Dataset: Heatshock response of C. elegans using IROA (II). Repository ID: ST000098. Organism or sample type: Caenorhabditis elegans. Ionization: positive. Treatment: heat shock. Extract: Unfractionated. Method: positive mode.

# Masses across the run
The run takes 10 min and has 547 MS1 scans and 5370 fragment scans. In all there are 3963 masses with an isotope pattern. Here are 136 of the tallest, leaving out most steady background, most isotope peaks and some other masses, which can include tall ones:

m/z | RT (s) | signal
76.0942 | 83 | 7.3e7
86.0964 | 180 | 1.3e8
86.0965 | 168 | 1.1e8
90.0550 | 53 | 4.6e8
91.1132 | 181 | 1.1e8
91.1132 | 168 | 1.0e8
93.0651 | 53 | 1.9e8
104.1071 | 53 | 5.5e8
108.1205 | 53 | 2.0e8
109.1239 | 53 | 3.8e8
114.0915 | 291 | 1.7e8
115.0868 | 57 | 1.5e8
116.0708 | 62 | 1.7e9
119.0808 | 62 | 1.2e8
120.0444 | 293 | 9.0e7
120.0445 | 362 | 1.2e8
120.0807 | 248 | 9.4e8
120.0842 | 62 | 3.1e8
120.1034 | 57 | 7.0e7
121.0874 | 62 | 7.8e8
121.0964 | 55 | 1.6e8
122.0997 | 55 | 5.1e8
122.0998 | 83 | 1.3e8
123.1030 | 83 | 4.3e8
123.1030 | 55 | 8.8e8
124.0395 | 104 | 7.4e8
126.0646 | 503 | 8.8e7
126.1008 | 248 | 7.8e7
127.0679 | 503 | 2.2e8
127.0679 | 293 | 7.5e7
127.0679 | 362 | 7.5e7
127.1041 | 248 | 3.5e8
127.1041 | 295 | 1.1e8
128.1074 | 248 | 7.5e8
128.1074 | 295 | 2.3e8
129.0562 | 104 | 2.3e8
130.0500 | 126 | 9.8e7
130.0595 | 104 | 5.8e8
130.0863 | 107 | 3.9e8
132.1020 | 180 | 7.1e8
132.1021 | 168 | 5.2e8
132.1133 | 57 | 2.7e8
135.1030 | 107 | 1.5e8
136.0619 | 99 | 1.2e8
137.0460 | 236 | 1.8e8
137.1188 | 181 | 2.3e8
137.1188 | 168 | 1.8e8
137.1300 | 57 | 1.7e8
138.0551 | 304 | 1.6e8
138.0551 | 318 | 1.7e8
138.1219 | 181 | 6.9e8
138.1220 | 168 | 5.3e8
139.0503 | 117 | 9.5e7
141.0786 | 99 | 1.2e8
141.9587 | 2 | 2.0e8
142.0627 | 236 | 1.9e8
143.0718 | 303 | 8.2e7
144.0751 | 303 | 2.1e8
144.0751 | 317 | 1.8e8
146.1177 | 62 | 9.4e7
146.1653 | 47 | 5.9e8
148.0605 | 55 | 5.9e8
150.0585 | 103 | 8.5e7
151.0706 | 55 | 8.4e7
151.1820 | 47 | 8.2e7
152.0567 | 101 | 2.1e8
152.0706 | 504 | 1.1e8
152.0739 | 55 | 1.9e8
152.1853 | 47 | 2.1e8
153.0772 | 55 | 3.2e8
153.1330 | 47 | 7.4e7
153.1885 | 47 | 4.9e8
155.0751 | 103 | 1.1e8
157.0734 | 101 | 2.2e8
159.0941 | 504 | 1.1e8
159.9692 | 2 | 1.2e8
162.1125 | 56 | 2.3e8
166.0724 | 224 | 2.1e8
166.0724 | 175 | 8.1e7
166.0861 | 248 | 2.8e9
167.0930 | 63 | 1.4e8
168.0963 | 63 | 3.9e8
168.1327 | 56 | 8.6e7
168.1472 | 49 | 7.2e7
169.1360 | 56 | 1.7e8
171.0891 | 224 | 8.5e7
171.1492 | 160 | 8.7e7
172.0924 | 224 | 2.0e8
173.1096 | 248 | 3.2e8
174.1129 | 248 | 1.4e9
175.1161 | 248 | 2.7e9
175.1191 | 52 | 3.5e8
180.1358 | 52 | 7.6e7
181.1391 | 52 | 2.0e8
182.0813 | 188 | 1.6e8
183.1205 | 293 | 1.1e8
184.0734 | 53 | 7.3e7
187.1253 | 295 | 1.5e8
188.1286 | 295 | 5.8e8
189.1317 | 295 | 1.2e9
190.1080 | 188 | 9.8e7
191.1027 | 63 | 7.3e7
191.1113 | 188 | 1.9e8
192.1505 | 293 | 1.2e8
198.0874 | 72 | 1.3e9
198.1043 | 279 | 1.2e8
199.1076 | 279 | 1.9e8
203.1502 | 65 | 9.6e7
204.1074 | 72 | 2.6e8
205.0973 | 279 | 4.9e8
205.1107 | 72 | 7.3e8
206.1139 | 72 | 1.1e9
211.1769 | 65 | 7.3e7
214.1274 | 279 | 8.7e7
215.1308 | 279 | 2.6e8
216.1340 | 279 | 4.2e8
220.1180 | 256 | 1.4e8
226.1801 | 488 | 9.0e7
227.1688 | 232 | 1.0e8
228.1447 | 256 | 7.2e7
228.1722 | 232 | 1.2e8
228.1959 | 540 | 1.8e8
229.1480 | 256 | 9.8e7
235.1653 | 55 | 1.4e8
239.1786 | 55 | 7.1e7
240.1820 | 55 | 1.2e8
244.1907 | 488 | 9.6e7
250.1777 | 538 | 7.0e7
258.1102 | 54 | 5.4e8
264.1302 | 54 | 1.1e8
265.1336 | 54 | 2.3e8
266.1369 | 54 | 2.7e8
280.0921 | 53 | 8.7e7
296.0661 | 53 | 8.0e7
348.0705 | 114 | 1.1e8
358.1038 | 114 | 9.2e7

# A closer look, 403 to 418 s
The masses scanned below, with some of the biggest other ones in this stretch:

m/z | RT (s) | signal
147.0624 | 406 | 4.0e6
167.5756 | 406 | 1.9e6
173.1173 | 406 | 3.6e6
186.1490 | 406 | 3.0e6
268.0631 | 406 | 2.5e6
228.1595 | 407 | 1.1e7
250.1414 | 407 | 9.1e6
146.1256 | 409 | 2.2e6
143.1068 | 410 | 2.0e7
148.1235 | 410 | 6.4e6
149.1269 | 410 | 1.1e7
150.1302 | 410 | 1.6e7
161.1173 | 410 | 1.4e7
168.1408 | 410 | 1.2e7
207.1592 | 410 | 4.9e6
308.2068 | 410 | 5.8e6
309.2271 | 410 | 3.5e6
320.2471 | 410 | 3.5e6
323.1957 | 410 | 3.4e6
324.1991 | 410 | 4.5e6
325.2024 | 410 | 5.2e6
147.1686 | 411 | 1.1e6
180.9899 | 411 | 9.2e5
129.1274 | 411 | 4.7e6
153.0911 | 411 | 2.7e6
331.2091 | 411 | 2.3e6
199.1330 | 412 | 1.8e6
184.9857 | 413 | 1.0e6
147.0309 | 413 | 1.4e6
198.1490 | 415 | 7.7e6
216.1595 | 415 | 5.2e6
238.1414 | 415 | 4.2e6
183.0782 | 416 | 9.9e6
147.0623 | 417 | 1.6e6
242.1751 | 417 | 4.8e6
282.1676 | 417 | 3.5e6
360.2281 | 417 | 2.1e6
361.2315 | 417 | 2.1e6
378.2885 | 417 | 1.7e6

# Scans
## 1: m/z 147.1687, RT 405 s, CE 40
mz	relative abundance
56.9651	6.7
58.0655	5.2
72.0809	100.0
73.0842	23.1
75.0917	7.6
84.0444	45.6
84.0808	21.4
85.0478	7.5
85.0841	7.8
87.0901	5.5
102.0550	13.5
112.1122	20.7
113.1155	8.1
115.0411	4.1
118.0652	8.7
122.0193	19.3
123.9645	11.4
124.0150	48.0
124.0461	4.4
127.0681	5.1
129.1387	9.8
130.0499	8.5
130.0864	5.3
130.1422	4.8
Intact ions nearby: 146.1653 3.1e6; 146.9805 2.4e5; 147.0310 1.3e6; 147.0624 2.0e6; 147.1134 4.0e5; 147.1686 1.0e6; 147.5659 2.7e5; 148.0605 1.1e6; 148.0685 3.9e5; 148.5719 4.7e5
Unassigned. The spectrum may be mixed.

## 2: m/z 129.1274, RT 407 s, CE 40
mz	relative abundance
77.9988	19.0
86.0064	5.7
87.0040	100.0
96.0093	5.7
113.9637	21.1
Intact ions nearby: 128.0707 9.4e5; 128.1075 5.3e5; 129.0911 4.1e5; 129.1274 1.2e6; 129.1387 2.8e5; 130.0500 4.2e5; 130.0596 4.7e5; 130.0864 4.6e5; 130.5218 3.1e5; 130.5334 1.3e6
Likely formula C8H16O ([M+H]+, ion C8H17O+). Much of the strong signal is not assigned to this ion. The spectrum may be mixed.

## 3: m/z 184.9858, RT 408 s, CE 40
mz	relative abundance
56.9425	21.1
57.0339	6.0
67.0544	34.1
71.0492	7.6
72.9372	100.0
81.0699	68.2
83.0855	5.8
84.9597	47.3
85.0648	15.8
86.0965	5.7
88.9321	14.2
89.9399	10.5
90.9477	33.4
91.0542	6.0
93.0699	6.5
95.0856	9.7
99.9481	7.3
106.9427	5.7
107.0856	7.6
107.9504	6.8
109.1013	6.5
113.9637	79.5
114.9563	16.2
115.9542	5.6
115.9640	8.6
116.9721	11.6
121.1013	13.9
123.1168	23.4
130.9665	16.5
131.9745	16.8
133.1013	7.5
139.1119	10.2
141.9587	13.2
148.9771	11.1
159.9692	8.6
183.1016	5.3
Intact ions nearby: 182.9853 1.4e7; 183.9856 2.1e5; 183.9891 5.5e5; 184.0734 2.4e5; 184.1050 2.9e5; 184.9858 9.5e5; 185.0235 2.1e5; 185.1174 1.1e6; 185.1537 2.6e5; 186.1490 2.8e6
Likely inorganic or metal-containing ion. Estimated probability 0.80. The spectrum may be mixed.

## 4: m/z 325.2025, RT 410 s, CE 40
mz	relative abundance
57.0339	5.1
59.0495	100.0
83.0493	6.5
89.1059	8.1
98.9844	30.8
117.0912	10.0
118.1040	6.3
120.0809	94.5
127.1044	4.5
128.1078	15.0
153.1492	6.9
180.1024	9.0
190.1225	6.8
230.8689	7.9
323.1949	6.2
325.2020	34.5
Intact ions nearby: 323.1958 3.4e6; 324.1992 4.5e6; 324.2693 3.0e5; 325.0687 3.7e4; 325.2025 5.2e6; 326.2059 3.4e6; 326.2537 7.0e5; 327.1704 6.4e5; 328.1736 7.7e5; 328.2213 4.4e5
Low-mass fragments fit 120.0809 C8H10N+, 117.0912 C6H13O2+, 83.0493 C5H7O+, 59.0495 C3H7O+, 57.0339 C3H5O+.

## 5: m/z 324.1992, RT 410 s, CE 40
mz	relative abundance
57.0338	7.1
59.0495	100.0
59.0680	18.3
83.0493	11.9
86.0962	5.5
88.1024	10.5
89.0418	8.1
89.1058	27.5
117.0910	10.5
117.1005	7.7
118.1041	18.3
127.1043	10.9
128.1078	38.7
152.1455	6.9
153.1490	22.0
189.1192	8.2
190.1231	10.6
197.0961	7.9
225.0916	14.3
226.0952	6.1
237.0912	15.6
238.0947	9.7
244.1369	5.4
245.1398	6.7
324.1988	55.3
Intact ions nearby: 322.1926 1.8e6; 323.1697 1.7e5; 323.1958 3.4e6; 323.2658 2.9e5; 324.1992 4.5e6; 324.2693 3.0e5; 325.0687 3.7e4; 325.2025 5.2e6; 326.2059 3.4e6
Low-mass fragments fit 117.0910 C6H13O2+, 86.0962 C5H12N+, 83.0493 C5H7O+, 59.0495 C3H7O+, 57.0338 C3H5O+.

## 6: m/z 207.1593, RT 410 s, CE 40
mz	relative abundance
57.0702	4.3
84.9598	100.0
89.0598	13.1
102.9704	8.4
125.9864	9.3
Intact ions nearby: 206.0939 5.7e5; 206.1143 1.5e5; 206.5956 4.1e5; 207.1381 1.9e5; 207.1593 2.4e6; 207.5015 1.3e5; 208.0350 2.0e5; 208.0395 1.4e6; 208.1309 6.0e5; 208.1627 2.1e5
Tentative composition C10H23O4+. The call may need more than this one scan. Much of the strong signal is not assigned to this ion.

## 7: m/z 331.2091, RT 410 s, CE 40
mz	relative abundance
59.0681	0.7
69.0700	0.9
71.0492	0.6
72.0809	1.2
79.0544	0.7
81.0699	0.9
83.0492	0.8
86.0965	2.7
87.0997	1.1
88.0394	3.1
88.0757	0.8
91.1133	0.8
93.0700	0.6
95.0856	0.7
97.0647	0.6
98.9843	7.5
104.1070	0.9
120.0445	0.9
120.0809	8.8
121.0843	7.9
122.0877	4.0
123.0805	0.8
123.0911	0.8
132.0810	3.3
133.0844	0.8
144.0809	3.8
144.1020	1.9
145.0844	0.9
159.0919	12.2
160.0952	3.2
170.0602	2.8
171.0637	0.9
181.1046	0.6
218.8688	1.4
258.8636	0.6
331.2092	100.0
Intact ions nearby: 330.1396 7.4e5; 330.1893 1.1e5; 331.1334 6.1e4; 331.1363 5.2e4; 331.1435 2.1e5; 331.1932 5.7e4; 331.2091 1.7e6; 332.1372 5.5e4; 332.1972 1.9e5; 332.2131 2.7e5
Low-mass fragments fit 144.1020 C7H14NO2+, 132.0810 C9H10N+, 123.0805 C8H11O+, 120.0809 C8H10N+, 104.1070 C5H14NO+, 95.0856 C7H11+, 93.0700 C7H9+, 88.0757 C4H10NO+, 88.0394 C3H6NO2+, 86.0965 C5H12N+, 83.0492 C5H7O+, 81.0699 C6H9+, 79.0544 C6H7+, 72.0809 C4H10N+, 69.0700 C5H9+.

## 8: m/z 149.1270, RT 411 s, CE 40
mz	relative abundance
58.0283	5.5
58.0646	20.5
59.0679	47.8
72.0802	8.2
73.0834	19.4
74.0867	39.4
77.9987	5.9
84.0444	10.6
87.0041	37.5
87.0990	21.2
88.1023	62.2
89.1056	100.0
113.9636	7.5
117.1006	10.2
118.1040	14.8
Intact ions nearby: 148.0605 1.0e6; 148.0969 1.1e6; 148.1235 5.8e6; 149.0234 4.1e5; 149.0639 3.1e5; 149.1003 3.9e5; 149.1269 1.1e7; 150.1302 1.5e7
Losses from the precursor: CH4O to 117.1006, C2H4O2 to 89.1056, C3H9NO2 to 58.0646.

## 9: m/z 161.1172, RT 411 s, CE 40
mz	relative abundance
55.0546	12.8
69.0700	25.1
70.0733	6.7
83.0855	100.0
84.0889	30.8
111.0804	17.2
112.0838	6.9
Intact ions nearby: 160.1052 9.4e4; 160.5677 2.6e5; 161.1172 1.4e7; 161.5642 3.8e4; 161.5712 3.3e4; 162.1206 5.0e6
Low-mass fragments fit 83.0855 C6H11+, 69.0700 C5H9+, 55.0546 C4H7+.

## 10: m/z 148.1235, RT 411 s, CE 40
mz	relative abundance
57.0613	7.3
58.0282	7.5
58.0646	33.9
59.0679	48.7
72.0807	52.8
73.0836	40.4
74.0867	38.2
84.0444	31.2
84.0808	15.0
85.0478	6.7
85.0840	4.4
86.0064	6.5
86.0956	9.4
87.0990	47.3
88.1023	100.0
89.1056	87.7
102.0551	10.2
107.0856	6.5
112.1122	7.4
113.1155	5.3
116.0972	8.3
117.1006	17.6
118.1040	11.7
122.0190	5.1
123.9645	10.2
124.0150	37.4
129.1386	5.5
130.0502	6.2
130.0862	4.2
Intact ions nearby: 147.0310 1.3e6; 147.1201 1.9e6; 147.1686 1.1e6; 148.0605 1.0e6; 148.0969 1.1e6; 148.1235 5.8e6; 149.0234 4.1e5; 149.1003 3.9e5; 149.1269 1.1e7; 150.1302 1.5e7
Losses from the precursor: C2H4O2 to 88.1023. Low-mass fragments fit 107.0856 C8H11+.

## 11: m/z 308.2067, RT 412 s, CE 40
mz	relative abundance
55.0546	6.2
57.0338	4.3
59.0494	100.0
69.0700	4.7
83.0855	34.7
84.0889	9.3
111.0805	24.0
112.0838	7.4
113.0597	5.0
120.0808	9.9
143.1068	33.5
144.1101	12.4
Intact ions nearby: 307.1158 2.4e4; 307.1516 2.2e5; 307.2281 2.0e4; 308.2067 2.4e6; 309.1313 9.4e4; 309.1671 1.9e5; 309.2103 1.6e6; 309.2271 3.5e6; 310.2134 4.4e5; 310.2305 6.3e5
Low-mass fragments fit 143.1068 C8H15O2+, 83.0855 C6H11+, 59.0494 C3H7O+, 55.0546 C4H7+.

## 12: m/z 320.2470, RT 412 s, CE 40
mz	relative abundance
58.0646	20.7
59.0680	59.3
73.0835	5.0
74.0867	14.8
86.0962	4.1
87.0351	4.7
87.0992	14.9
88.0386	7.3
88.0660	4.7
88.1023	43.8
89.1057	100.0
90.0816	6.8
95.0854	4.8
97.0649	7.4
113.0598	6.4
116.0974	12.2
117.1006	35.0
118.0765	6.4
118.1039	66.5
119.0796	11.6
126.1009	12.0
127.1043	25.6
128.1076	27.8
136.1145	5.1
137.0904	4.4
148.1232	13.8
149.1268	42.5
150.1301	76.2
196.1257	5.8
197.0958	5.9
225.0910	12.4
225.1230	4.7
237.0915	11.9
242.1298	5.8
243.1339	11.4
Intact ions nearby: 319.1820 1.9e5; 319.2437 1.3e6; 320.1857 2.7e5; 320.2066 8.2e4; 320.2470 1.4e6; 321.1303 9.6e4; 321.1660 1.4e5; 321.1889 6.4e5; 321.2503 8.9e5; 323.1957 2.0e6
Low-mass fragments fit 113.0598 C6H9O2+, 97.0649 C6H9O+.

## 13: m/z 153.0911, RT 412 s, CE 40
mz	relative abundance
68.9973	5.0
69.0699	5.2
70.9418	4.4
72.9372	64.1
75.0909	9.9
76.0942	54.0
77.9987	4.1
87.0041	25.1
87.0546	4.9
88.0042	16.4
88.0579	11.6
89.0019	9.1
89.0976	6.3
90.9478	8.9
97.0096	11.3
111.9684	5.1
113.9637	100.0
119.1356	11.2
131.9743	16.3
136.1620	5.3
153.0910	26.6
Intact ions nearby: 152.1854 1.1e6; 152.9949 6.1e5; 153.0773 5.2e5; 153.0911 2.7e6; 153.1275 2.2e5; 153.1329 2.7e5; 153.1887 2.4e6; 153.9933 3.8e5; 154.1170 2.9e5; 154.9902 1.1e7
Tentative composition C9H13O2+. The call may need more than this one scan. Much of the strong signal is not assigned to this ion. The spectrum may be mixed.

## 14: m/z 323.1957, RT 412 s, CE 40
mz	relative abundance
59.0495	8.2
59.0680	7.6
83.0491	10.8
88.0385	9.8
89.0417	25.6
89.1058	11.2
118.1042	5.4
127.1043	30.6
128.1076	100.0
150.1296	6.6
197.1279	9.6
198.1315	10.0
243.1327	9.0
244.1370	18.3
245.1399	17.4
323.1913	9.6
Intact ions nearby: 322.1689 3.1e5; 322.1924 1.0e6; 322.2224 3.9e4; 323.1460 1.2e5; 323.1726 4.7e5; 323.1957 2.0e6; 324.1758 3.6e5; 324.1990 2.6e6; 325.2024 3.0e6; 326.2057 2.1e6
Low-mass fragments fit 83.0491 C5H7O+, 59.0495 C3H7O+.

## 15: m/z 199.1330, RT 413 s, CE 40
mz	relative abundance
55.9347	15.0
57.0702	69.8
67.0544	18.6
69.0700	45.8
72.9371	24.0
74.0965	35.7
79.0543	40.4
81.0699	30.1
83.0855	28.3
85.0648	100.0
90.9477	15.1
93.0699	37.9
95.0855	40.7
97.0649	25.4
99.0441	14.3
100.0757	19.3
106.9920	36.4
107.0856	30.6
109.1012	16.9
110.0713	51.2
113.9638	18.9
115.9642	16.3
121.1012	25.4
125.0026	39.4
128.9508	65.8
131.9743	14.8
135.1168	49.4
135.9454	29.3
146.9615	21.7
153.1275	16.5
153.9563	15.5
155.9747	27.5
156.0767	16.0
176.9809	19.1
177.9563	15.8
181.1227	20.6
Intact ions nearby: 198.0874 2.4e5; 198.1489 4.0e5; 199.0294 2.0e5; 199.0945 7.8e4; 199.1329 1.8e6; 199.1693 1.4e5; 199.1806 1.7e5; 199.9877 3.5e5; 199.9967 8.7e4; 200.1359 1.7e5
Ion formula C11H19O3+; adduct and structure open. Estimated probability 0.94.
Assigned peaks:
  57.0702 C4H9+
  67.0544 C5H7+
  69.0700 C5H9+
  79.0543 C6H7+
  81.0699 C6H9+
  83.0855 C6H11+
  85.0648 C5H9O+
  93.0699 C7H9+
  95.0855 C7H11+
  97.0649 C6H9O+
  99.0441 C5H7O2+
  107.0856 C8H11+ (loss of C3H8O3)
  109.1012 C8H13+ (loss of C3H6O3)
  121.1012 C9H13+ (loss of C2H6O3)
  135.1168 C10H15+ (loss of CH2O2 + H2O)
  153.1275 C10H17O+ (loss of CH2O2)
  181.1227 C11H17O2+ (loss of H2O)

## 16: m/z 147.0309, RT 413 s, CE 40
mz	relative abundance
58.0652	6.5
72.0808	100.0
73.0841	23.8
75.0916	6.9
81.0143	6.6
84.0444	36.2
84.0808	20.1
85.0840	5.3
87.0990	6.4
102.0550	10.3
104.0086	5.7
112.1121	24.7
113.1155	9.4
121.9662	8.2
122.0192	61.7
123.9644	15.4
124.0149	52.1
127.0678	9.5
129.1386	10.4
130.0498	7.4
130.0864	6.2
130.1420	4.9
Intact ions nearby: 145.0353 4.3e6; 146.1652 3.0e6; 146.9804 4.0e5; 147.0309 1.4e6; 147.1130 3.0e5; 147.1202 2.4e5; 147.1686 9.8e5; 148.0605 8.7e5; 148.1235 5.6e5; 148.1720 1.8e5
Low-mass fragments fit 84.0444 C4H6NO+, 58.0652 C3H8N+. The spectrum may be mixed.

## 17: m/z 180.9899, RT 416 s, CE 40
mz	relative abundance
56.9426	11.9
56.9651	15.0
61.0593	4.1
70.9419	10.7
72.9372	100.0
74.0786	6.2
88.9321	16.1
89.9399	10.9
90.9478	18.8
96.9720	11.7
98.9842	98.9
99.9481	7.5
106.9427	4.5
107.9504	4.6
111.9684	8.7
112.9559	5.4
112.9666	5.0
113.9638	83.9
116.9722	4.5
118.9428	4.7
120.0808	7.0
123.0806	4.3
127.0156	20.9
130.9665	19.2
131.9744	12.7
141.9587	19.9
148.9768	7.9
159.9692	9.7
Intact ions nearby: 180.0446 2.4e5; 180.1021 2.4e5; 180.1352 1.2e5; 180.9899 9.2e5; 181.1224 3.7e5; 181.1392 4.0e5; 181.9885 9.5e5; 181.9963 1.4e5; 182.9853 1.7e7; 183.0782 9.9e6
Likely inorganic or metal-containing ion. Estimated probability 0.80. The spectrum may be mixed.

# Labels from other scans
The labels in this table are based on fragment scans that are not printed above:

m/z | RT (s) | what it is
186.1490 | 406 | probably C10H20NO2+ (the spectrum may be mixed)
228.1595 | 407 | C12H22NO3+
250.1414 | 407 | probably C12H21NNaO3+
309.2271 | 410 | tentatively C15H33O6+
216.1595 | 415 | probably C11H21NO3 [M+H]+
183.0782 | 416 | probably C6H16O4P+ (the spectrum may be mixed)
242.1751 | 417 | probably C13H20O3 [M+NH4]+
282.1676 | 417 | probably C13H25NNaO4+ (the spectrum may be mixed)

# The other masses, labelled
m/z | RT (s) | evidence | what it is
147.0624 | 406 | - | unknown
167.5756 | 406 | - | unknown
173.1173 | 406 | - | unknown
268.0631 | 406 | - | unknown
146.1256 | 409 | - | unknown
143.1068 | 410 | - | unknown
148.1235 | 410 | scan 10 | unknown
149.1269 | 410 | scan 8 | unknown
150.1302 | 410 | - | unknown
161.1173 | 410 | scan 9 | unknown
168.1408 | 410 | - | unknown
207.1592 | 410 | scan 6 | tentatively C10H23O4+ (the spectrum may be mixed)
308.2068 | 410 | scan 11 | unknown
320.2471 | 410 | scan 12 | unknown
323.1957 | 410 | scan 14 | unknown
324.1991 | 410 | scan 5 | unknown
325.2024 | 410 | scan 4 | unknown
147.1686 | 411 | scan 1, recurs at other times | unknown (perhaps background, or a peak's tail)
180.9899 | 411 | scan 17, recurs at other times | probably an inorganic or metal-containing ion (perhaps background, or a peak's tail)
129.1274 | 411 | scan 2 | probably C8H16O [M+H]+ (the spectrum may be mixed)
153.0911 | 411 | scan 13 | tentatively C9H13O2+ (the spectrum may be mixed)
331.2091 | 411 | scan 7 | unknown
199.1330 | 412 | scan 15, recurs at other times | C11H19O3+ (perhaps background, or a peak's tail)
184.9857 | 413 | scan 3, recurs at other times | probably an inorganic or metal-containing ion (perhaps background, or a peak's tail)
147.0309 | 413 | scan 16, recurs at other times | unknown (perhaps background, or a peak's tail)
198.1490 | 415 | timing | probably [M+H-H2O]+ of the molecule that gives 216.1595 (C11H21NO3)
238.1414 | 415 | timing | probably [M+Na]+ of the molecule that gives 216.1595 (C11H21NO3)
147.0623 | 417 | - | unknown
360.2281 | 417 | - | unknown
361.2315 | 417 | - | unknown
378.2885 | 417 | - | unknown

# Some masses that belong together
- At 415 s, 3 masses probably come from one molecule, C11H21NO3: 216.1595 [M+H]+, 238.1414 [M+Na]+ and 198.1490 [M+H-H2O]+.